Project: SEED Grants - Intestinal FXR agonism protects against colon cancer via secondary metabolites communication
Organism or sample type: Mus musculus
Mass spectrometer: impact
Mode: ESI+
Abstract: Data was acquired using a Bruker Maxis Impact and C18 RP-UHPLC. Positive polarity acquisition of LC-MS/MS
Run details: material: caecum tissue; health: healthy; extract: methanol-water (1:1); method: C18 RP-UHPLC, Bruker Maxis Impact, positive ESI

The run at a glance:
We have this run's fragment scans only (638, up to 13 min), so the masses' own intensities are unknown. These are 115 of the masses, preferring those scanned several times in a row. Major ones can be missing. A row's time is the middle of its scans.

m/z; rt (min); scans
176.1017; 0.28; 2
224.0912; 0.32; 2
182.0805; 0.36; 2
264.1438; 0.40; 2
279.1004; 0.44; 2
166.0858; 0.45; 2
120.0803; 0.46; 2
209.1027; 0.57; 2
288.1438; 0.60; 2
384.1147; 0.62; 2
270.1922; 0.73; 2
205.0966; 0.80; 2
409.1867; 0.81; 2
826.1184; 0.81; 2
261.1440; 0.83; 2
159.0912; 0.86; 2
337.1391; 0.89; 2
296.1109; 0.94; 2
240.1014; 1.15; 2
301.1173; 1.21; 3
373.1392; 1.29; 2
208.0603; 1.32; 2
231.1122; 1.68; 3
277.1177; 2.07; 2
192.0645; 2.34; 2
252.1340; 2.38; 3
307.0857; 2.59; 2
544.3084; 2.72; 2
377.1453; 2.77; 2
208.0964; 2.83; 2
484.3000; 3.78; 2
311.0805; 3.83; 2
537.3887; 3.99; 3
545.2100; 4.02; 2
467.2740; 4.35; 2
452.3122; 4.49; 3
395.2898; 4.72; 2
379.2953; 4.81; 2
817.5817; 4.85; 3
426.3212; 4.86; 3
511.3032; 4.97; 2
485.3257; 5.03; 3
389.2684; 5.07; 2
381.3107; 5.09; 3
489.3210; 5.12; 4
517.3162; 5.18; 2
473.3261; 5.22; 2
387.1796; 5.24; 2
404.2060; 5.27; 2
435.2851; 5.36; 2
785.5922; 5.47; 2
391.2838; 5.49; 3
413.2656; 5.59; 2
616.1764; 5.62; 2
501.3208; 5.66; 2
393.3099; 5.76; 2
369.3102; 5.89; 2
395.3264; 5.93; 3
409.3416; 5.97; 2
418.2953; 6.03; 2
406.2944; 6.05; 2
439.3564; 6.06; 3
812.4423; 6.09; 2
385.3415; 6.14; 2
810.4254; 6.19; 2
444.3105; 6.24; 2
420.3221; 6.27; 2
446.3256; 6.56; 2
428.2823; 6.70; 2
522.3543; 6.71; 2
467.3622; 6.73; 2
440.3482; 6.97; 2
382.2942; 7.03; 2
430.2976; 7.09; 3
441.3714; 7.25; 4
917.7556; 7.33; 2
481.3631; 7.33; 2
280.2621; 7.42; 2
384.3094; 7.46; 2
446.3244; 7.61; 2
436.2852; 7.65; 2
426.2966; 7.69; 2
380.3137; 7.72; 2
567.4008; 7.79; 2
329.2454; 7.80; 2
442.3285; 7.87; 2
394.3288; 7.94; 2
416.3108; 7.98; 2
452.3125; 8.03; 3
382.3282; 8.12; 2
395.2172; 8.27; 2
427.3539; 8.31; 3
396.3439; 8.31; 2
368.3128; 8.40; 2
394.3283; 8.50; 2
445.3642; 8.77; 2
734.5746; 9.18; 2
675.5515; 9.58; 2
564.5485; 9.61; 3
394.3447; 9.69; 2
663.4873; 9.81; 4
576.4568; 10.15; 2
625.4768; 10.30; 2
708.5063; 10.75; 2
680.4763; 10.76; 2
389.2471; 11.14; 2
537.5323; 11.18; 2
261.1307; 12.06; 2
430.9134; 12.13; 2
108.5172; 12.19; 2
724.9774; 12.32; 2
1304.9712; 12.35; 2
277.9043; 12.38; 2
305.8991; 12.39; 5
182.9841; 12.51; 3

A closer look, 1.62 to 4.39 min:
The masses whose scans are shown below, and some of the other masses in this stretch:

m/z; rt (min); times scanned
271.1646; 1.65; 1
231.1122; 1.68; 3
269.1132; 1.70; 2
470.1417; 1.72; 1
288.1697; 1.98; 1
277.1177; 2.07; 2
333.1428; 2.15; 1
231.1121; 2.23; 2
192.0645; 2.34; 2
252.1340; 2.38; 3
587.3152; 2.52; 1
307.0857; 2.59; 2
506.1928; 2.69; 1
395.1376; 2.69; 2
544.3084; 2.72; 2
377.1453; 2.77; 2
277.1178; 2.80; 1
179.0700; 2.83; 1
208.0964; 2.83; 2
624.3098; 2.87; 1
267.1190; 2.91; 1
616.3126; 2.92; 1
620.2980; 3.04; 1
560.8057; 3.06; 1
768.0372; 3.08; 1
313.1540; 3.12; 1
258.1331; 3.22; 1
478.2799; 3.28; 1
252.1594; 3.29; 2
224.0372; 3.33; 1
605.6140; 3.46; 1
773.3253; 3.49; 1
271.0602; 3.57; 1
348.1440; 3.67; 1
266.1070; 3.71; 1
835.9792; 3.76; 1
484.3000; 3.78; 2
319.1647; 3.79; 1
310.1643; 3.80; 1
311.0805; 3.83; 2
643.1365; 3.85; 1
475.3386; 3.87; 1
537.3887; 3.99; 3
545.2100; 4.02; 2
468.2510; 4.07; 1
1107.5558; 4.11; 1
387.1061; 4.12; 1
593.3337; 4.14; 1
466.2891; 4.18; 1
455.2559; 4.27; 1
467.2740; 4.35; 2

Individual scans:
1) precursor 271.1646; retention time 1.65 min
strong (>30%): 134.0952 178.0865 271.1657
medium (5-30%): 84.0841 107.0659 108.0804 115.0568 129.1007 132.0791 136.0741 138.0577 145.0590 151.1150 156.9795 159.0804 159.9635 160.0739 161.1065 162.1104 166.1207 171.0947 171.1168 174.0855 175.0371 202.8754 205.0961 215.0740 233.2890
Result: Likely formula C13H22N2O4 ([M+H]+, ion C13H23N2O4+). This scan alone may not settle the call. (p = 0.72).
Annotated peaks:
108.0804 = C7H10N+
129.1007 = C6H13N2O+
132.0791 = C9H10N+
134.0952 = C9H12N+
136.0741 = C8H10NO+
145.0590 = C5H9N2O3+
159.0804 = C11H11O+
160.0739 = C10H10NO+
161.1065 = C10H13N2+
162.1104 = C7H16NO3+
166.1207 = C10H16NO+
178.0865 = C10H12NO2+
205.0961 = C11H13N2O2+
271.1657 = precursor

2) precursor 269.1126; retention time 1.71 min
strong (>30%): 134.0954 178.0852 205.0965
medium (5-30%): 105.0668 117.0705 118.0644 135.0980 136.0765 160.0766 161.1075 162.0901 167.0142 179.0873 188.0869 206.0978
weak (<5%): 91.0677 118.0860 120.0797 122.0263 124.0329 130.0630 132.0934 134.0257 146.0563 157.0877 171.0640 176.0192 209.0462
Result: Likely formula C12H16N2O5 ([M+H]+, ion C12H17N2O5+). (p = 0.89).
Annotated peaks:
117.0705 = C9H9+
118.0644 = C8H8N+
118.0860 = C5H12NO2+
120.0797 = C8H10N+
130.0630 = C9H8N+
134.0954 = C9H12N+
161.1075 = C10H13N2+
162.0901 = C10H12NO+
171.0640 = C8H11O4+ loss of C4H6N2O
178.0852 = C10H12NO2+ loss of C2H5NO3
205.0965 = C11H13N2O2+ loss of CH2O2 + H2O
Possible structures for C12H16N2O5 [M+H]+ (probability):
NC(CCCCn1c(C=O)ccc1C(=O)O)C(=O)O (in silico), p=19%
something else, p=81%

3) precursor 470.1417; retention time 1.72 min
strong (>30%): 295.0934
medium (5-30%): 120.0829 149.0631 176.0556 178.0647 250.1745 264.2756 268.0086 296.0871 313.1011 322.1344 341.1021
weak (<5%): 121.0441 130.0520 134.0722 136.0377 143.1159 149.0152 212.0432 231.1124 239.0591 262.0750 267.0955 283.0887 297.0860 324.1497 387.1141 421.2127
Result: Likely formula C20H19N7O7 ([M+H]+, ion C20H20N7O7+). (p = 0.73). Class: Carboxylic acids and derivatives.
Annotated peaks:
136.0377 = C7H6NO2+
178.0647 = C13H8N+
231.1124 = C13H15N2O2+
262.0750 = C7H12N5O6+
Possible structures for C20H19N7O7 [M+H]+ (probability):
N=c1nc(O)c2nc(CN(C=O)c3ccc(C(=O)NC(CCC(=O)O)C(=O)O)cc3)cnc2[nH]1, p=40%
CC(=O)N(C(=O)c1ccc(NCc2cnc3nc(N)[nH]c(=O)c3n2)cc1)C(CC(=O)O)C(=O)O, p=3%
something else, p=57%

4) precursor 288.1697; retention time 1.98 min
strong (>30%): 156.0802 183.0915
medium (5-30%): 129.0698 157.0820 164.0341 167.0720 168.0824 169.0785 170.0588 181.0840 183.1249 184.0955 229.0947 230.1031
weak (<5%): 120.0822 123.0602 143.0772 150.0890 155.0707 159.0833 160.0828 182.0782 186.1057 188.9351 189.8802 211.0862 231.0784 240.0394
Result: Tentative composition C16H22N3O2+. (p = 0.62).
Annotated peaks:
129.0698 = C10H9+
156.0802 = C11H10N+
170.0588 = C11H8NO+
183.0915 = C12H11N2+
211.0862 = C13H11N2O+
229.0947 = C13H13N2O2+ loss of C3H9N

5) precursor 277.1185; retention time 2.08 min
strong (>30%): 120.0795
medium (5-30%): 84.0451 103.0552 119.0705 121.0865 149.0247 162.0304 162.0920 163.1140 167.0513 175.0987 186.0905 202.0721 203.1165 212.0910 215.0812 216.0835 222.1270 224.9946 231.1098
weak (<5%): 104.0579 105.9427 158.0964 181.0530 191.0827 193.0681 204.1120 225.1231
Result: Tentative composition C14H17N2O4+. (p = 0.63). Class: Carboxylic acids and derivatives.
Annotated peaks:
84.0451 = C4H6NO+
119.0705 = C5H11O3+
120.0795 = C8H10N+
158.0964 = C11H12N+
186.0905 = C12H12NO+ loss of C2H5NO3
203.1165 = C12H15N2O+ loss of C2H2O3
212.0910 = C10H14NO4+ loss of C4H3N
215.0812 = C12H11N2O2+ loss of C2H6O2
231.1098 = C13H15N2O2+ loss of CH2O2

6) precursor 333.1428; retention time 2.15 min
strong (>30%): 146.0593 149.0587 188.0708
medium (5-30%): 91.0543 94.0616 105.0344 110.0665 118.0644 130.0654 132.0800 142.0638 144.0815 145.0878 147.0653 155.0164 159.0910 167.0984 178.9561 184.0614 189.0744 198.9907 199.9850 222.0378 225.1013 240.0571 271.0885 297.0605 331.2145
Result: Likely formula C17H20N2O5 ([M+H]+, ion C17H21N2O5+). (p = 0.88). Class: Carboxylic acids and derivatives. This scan alone may not settle the call.
Annotated peaks:
91.0543 = C7H7+
105.0344 = C7H5O+
118.0644 = C8H8N+
130.0654 = C9H8N+
132.0800 = C9H10N+
142.0638 = C10H8N+
146.0593 = C9H8NO+
149.0587 = C9H9O2+
159.0910 = C10H11N2+
188.0708 = C11H10NO2+
222.0378 = C10H8NO5+
225.1013 = C14H13N2O+
Possible structures for C17H20N2O5 [M+H]+ (probability):
O=C(O)CCCCC(=O)NC(Cc1c[nH]c2ccccc12)C(=O)O (in silico), p=12%
CC(CCC(=O)NC(Cc1c[nH]c2ccccc12)C(=O)O)C(=O)O, p=9%
CC(CCC(=O)O)C(=O)NC(Cc1c[nH]c2ccccc12)C(=O)O, p=8%
CCOC(=O)CCC(=O)NC(Cc1c[nH]c2ccccc12)C(=O)O, p=6%
something else, p=65%

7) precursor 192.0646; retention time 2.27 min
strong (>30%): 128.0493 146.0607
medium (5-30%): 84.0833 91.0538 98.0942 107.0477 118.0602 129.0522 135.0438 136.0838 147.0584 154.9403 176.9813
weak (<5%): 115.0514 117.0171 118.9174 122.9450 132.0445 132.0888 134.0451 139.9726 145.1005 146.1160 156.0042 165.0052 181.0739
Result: [M+H]+ of C10H9NO3, probably (2-oxo-2,3-dihydro-1H-indol-3-yl)acetic acid, O=C(O)CC1C(O)=Nc2ccccc21. This scan alone may not settle the call. (p = 0.82).
Annotated peaks:
91.0538 = C7H7+ benzyl/tropylium
107.0477 = C7H7O+ loss of C3H3NO2
128.0493 = C9H6N+ loss of CH2O2 + H2O
132.0445 = C8H6NO+ (*C1C(O)=Nc2ccccc21)
135.0438 = C8H7O2+ loss of C2H3NO
146.0607 = C9H8NO+ loss of CH2O2
Possible structures for C10H9NO3 [M+H]+ (probability):
(2-oxo-2,3-dihydro-1H-indol-3-yl)acetic acid, O=C(O)CC1C(O)=Nc2ccccc21, p=82%
something else, p=18%

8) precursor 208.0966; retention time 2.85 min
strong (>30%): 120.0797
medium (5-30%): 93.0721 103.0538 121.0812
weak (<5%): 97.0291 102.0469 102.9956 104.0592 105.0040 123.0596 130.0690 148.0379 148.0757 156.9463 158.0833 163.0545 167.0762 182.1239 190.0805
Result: [M+H]+ of C11H13NO3, probably N-acetylphenylalanine, CC(=O)NC(Cc1ccccc1)C(=O)O. (p = 0.77). Class: Carboxylic acids and derivatives. This scan alone may not settle the call.
Annotated peaks:
103.0538 = C8H7+
120.0797 = C8H10N+ phenylalanine immonium
Possible structures for C11H13NO3 [M+H]+ (probability):
N-acetylphenylalanine, CC(=O)NC(Cc1ccccc1)C(=O)O, p=77%
something else, p=23%

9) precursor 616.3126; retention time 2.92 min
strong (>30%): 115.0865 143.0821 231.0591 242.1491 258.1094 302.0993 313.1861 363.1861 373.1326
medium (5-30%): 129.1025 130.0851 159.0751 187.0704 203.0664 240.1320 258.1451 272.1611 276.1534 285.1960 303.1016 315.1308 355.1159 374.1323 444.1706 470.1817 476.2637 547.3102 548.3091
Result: By mass alone: 129.1025 C6H13N2O+, 115.0865 C5H11N2O+. No formula scored well. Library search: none.

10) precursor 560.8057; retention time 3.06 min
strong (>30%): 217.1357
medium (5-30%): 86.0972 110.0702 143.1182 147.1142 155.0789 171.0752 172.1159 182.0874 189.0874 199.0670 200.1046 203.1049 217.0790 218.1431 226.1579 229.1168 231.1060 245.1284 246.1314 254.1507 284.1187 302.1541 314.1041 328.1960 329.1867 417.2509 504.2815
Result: By mass alone: 143.1182 C7H15N2O+, 86.0972 C5H12N+. No formula scored well. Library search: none.

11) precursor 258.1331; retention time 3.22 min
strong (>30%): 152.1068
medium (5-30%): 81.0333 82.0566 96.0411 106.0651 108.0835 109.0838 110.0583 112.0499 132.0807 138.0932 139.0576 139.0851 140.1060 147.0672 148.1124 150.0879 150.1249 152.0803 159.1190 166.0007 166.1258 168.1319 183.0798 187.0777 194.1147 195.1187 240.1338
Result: Tentative composition C12H20NO5+. This scan alone may not settle the call. (p = 0.85).
Annotated peaks:
81.0333 = C5H5O+
106.0651 = C7H8N+
110.0583 = C6H8NO+
132.0807 = C9H10N+
140.1060 = C8H14NO+
148.1124 = C10H14N+
152.1068 = C9H14NO+

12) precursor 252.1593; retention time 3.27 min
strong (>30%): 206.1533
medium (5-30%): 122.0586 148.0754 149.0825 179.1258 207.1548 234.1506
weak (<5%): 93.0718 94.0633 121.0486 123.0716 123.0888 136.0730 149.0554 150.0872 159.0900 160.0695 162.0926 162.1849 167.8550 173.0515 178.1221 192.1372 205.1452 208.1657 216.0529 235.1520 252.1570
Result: Likely formula C14H21NO3 ([M+H]+, ion C14H22NO3+). (p = 0.96).
Annotated peaks:
122.0586 = C7H8NO+
148.0754 = C9H10NO+
206.1533 = C13H20NO+ loss of CH2O2
252.1570 = precursor

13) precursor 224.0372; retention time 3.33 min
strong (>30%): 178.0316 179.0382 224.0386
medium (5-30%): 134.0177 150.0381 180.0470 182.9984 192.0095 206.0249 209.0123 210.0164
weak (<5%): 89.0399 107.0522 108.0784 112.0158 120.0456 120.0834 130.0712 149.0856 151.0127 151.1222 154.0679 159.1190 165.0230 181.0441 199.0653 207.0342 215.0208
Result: Likely formula C10H9NO3S ([M+H]+, ion C10H10NO3S+). (p = 0.94).
Annotated peaks:
178.0316 = C9H8NOS+ loss of CH2O2
180.0470 = C9H10NOS+ loss of CO2
192.0095 = C9H6NO2S+ loss of CH4O
206.0249 = C10H8NO2S+ loss of H2O
224.0386 = precursor

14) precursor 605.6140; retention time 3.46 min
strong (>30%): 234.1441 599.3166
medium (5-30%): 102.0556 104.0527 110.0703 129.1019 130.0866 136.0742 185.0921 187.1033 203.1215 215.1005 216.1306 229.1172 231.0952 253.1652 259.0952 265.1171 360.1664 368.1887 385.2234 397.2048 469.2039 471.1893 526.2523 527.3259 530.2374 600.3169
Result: By mass alone: 130.0866 C6H12NO2+, 102.0556 C4H8NO2+. No formula scored well. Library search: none.

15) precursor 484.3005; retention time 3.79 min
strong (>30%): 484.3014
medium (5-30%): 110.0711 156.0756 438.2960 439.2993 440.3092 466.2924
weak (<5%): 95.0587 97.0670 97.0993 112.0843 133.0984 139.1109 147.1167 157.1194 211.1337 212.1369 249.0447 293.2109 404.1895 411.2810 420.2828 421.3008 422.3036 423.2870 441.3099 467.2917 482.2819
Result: Losses from the precursor: CO2 to 440.3092, CH2O2 to 438.2960, CH2O2 + H2O to 420.2828. Formula candidates: C24H42N3O7+ 0.55. The first would be C24H41N3O7 as [M+H]+. Assuming C24H42N3O7+: fragment formulas: 466.2924 C24H40N3O6+, 440.3092 C23H42N3O5+, 438.2960 C23H40N3O5+, 420.2828 C23H38N3O4+, 411.2810 C22H39N2O5+, 293.2109 C18H29O3+, 156.0756 C6H10N3O2+, 147.1167 C11H15+, 139.1109 C9H15O+, 110.0711 C5H8N3+, 97.0993 C7H13+, 95.0587 C5H7N2+. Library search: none. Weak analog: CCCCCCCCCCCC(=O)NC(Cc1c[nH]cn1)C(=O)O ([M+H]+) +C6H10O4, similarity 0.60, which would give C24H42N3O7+.

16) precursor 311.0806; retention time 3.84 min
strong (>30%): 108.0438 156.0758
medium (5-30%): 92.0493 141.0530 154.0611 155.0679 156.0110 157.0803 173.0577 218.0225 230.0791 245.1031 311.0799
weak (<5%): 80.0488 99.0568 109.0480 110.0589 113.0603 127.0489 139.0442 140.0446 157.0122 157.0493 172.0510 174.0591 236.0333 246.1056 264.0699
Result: [M+H]+ of C12H14N4O4S, probably Sulfadimethoxine, COc1cc(NS(=O)(=O)c2ccc(N)cc2)nc(OC)n1. (p = 0.78). Class: Benzene and substituted derivatives.
Annotated peaks:
92.0493 = C6H6N+ (*c1ccc(N)cc1)
108.0438 = C6H6NO+
141.0530 = C7H9O3+
154.0611 = C6H8N3O2+ (*Nc1cc(OC)nc(OC)n1)
156.0110 = C6H6NO2S+ (*S(=O)(=O)c1ccc(N)cc1)
156.0758 = C6H10N3O2+ (*Nc1cc(OC)nc(OC)n1)
218.0225 = C6H8N3O4S+ (*S(=O)(=O)Nc1cc(OC)nc(OC)n1)
245.1031 = C12H13N4O2+ loss of H2O2S
311.0799 = precursor
Possible structures for C12H14N4O4S [M+H]+ (probability):
Sulfadimethoxine, COc1cc(NS(=O)(=O)c2ccc(N)cc2)nc(OC)n1, p=78%
sulphamoprine, COc1cc(OC)nc(NS(=O)(=O)c2ccc(N)cc2)n1, p=9%
Sulfadoxine, COc1ncnc(NS(=O)(=O)c2ccc(N)cc2)c1OC, p=5%
something else, p=8%

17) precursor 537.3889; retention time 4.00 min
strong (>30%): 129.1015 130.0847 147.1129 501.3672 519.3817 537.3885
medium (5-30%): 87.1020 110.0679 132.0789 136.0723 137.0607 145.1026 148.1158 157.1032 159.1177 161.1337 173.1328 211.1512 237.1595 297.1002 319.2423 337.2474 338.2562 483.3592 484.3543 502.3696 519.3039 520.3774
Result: Likely formula C30H52N2O6 ([M+H]+, ion C30H53N2O6+). (p = 0.93). Class: Steroids and steroid derivatives.
Annotated peaks:
129.1015 = C6H13N2O+
130.0847 = C6H12NO2+
132.0789 = C9H10N+
147.1129 = C6H15N2O2+
173.1328 = C13H17+
237.1595 = C13H21N2O2+
337.2474 = C19H33N2O3+
483.3592 = C30H47N2O3+ loss of 3 H2O
501.3672 = C30H49N2O4+ loss of 2 H2O
537.3885 = precursor

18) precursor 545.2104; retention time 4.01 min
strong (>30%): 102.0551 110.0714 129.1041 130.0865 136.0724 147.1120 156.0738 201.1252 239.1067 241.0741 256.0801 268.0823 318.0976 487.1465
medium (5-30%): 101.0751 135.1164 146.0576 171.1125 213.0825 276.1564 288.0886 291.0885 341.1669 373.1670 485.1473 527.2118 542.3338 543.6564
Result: By mass alone: 135.1164 C10H15+, 130.0865 C6H12NO2+, 102.0551 C4H8NO2+. No formula scored well. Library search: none.

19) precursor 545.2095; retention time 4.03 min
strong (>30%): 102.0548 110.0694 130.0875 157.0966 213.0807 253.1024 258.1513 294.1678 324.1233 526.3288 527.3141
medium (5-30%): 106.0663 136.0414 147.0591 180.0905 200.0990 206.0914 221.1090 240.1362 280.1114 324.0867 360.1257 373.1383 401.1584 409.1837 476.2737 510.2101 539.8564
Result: By mass alone: 102.0548 C4H8NO2+. No formula scored well. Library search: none.

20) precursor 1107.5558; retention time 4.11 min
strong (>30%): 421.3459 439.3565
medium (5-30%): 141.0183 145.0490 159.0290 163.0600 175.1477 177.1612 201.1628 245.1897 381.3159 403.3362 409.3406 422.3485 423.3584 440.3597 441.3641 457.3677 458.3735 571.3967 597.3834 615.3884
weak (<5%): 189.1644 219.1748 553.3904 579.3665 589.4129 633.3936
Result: Level 3: C53H86O24 | [M+H]+ | CC1(C)CC2C3=CCC4C5(C)CCC(OC6OC(C(=O)O)C(O)C(O)C6OC6OC(CO)C(O)C(O)C6O)C(C)(CO)C5CCC4(C)C3(C)CCC2(C)C(OC2OCC(O)C(OC3OC(CO)C(O)C(O)C3O)C2O)C1O or isomer.
Annotated peaks:
141.0183 = C6H5O4+
145.0490 = C6H9O4+
159.0290 = C6H7O5+
163.0600 = C6H11O5+
175.1477 = C13H19+
189.1644 = C14H21+
201.1628 = C15H21+
219.1748 = C15H23O+
381.3159 = C27H41O+
421.3459 = C30H45O+
423.3584 = C30H47O+
439.3565 = C30H47O2+
457.3677 = C30H49O3+

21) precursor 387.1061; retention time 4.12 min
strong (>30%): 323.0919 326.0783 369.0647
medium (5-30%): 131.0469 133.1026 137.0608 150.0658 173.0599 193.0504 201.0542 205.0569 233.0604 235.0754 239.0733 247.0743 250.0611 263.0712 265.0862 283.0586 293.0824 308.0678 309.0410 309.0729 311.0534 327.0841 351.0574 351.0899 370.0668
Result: Likely formula C20H18O8 ([M+H]+, ion C20H19O8+). (p = 0.94).
Annotated peaks:
173.0599 = C11H9O2+
201.0542 = C12H9O3+
233.0604 = C16H9O2+
235.0754 = C16H11O2+
247.0743 = C17H11O2+
263.0712 = C17H11O3+
265.0862 = C17H13O3+
283.0586 = C16H11O5+
309.0729 = C18H13O5+ loss of C2H6O3
311.0534 = C17H11O6+ loss of C3H8O2
323.0919 = C19H15O5+ loss of CH2O2 + H2O
Possible structures for C20H18O8 [M+H]+ (probability):
DCA-CC, COc1cc(C2Oc3c(OC)cc(C=CC(=O)O)cc3C2C(=O)O)ccc1O, p=29%
COc1cc(C=C(C(=O)O)C(=Cc2ccc(O)c(OC)c2)C(=O)O)ccc1O, p=10%
8,5'-Diferulic acid, COc1cc(C=C(C(=O)O)c2cc(C=CC(=O)O)cc(OC)c2O)ccc1O, p=8%
COc1cc(C=C(C(=O)O)c2c(C=CC(=O)O)ccc(OC)c2O)ccc1O, p=7%
3,4-bis(4-hydroxy-3-methoxyphenyl)hexa-2,4-dienedioic acid, COc1cc(C(=CC(=O)O)C(=CC(=O)O)c2ccc(O)c(OC)c2)ccc1O, p=3%
something else, p=43%

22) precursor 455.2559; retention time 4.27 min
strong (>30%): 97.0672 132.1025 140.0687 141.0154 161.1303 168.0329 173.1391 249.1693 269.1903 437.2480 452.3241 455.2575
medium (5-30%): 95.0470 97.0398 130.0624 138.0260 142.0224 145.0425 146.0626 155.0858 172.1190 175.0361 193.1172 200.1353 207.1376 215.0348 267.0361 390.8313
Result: By mass alone: 155.0858 C12H11+, 132.1025 C6H14NO2+, 97.0398 C4H5N2O+. Formula candidates: C23H39N2O5S+ 0.32. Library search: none.

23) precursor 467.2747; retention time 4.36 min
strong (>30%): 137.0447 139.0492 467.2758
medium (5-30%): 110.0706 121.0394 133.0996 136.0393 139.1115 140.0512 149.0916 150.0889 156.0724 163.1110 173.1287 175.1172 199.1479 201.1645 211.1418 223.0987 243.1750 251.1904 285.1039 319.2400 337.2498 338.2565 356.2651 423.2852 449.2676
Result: No formula scored well. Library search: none.

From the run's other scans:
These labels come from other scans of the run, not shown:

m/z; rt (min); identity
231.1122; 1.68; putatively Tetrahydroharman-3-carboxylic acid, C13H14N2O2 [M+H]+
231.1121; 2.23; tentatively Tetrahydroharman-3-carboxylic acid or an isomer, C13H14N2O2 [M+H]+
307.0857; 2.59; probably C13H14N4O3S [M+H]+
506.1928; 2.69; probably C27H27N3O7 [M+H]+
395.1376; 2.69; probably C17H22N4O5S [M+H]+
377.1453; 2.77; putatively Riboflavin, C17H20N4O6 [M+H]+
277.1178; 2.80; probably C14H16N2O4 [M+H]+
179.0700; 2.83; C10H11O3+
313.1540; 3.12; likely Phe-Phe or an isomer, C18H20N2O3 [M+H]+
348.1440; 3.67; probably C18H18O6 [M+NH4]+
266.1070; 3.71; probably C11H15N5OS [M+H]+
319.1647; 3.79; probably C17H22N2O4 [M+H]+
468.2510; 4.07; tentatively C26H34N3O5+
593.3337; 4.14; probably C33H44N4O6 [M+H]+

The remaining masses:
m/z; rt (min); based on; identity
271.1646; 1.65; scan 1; probably C13H22N2O4 [M+H]+
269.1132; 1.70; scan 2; probably C12H16N2O5 [M+H]+
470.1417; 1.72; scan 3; probably C20H19N7O7 [M+H]+
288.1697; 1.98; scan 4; tentatively C16H22N3O2+
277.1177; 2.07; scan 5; tentatively C14H17N2O4+
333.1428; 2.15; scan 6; probably C17H20N2O5 [M+H]+
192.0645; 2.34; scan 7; likely (2-oxo-2,3-dihydro-1H-indol-3-yl)acetic acid, C10H9NO3 [M+H]+
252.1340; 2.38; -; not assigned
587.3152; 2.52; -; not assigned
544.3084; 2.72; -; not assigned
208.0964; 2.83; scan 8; likely N-acetylphenylalanine, C11H13NO3 [M+H]+
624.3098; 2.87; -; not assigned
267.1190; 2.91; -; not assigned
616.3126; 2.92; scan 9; not assigned
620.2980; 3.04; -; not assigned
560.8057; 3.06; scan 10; not assigned
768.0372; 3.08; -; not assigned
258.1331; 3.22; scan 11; tentatively C12H20NO5+
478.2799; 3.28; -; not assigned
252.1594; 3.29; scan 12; probably C14H21NO3 [M+H]+
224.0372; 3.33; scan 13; probably C10H9NO3S [M+H]+
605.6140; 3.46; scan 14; not assigned
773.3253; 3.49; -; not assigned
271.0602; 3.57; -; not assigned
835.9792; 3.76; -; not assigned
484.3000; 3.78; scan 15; not assigned
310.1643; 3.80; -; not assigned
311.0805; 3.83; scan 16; likely Sulfadimethoxine, C12H14N4O4S [M+H]+, often an added standard
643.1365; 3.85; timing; probably [2M+Na]+ of the molecule that gives 311.0805 (likely Sulfadimethoxine), often an added standard
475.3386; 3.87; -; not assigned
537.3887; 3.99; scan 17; probably C30H52N2O6 [M+H]+
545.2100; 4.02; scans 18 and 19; not assigned
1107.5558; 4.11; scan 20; tentatively CC1(C)CC2C3=CCC4C5(C)CCC(OC6OC(C(=O)O)C(O)C(O)C6OC6OC(CO)C(O)C(O)C6O)C(C)(CO)C5CCC4(C)C3(C)CCC2(C)C(OC2OCC(O)C(OC3OC(CO)C(O)C(O)C3O)C2O)C1O or an isomer, C53H86O24 [M+H]+
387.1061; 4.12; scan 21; probably C20H18O8 [M+H]+
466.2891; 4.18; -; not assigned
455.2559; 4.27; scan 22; not assigned
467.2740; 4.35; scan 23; not assigned

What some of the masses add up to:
- At 3.83 min, 2 masses probably come from one molecule, likely Sulfadimethoxine (C12H14N4O4S), often an added standard: 311.0805 [M+H]+ and 643.1365 [2M+Na]+.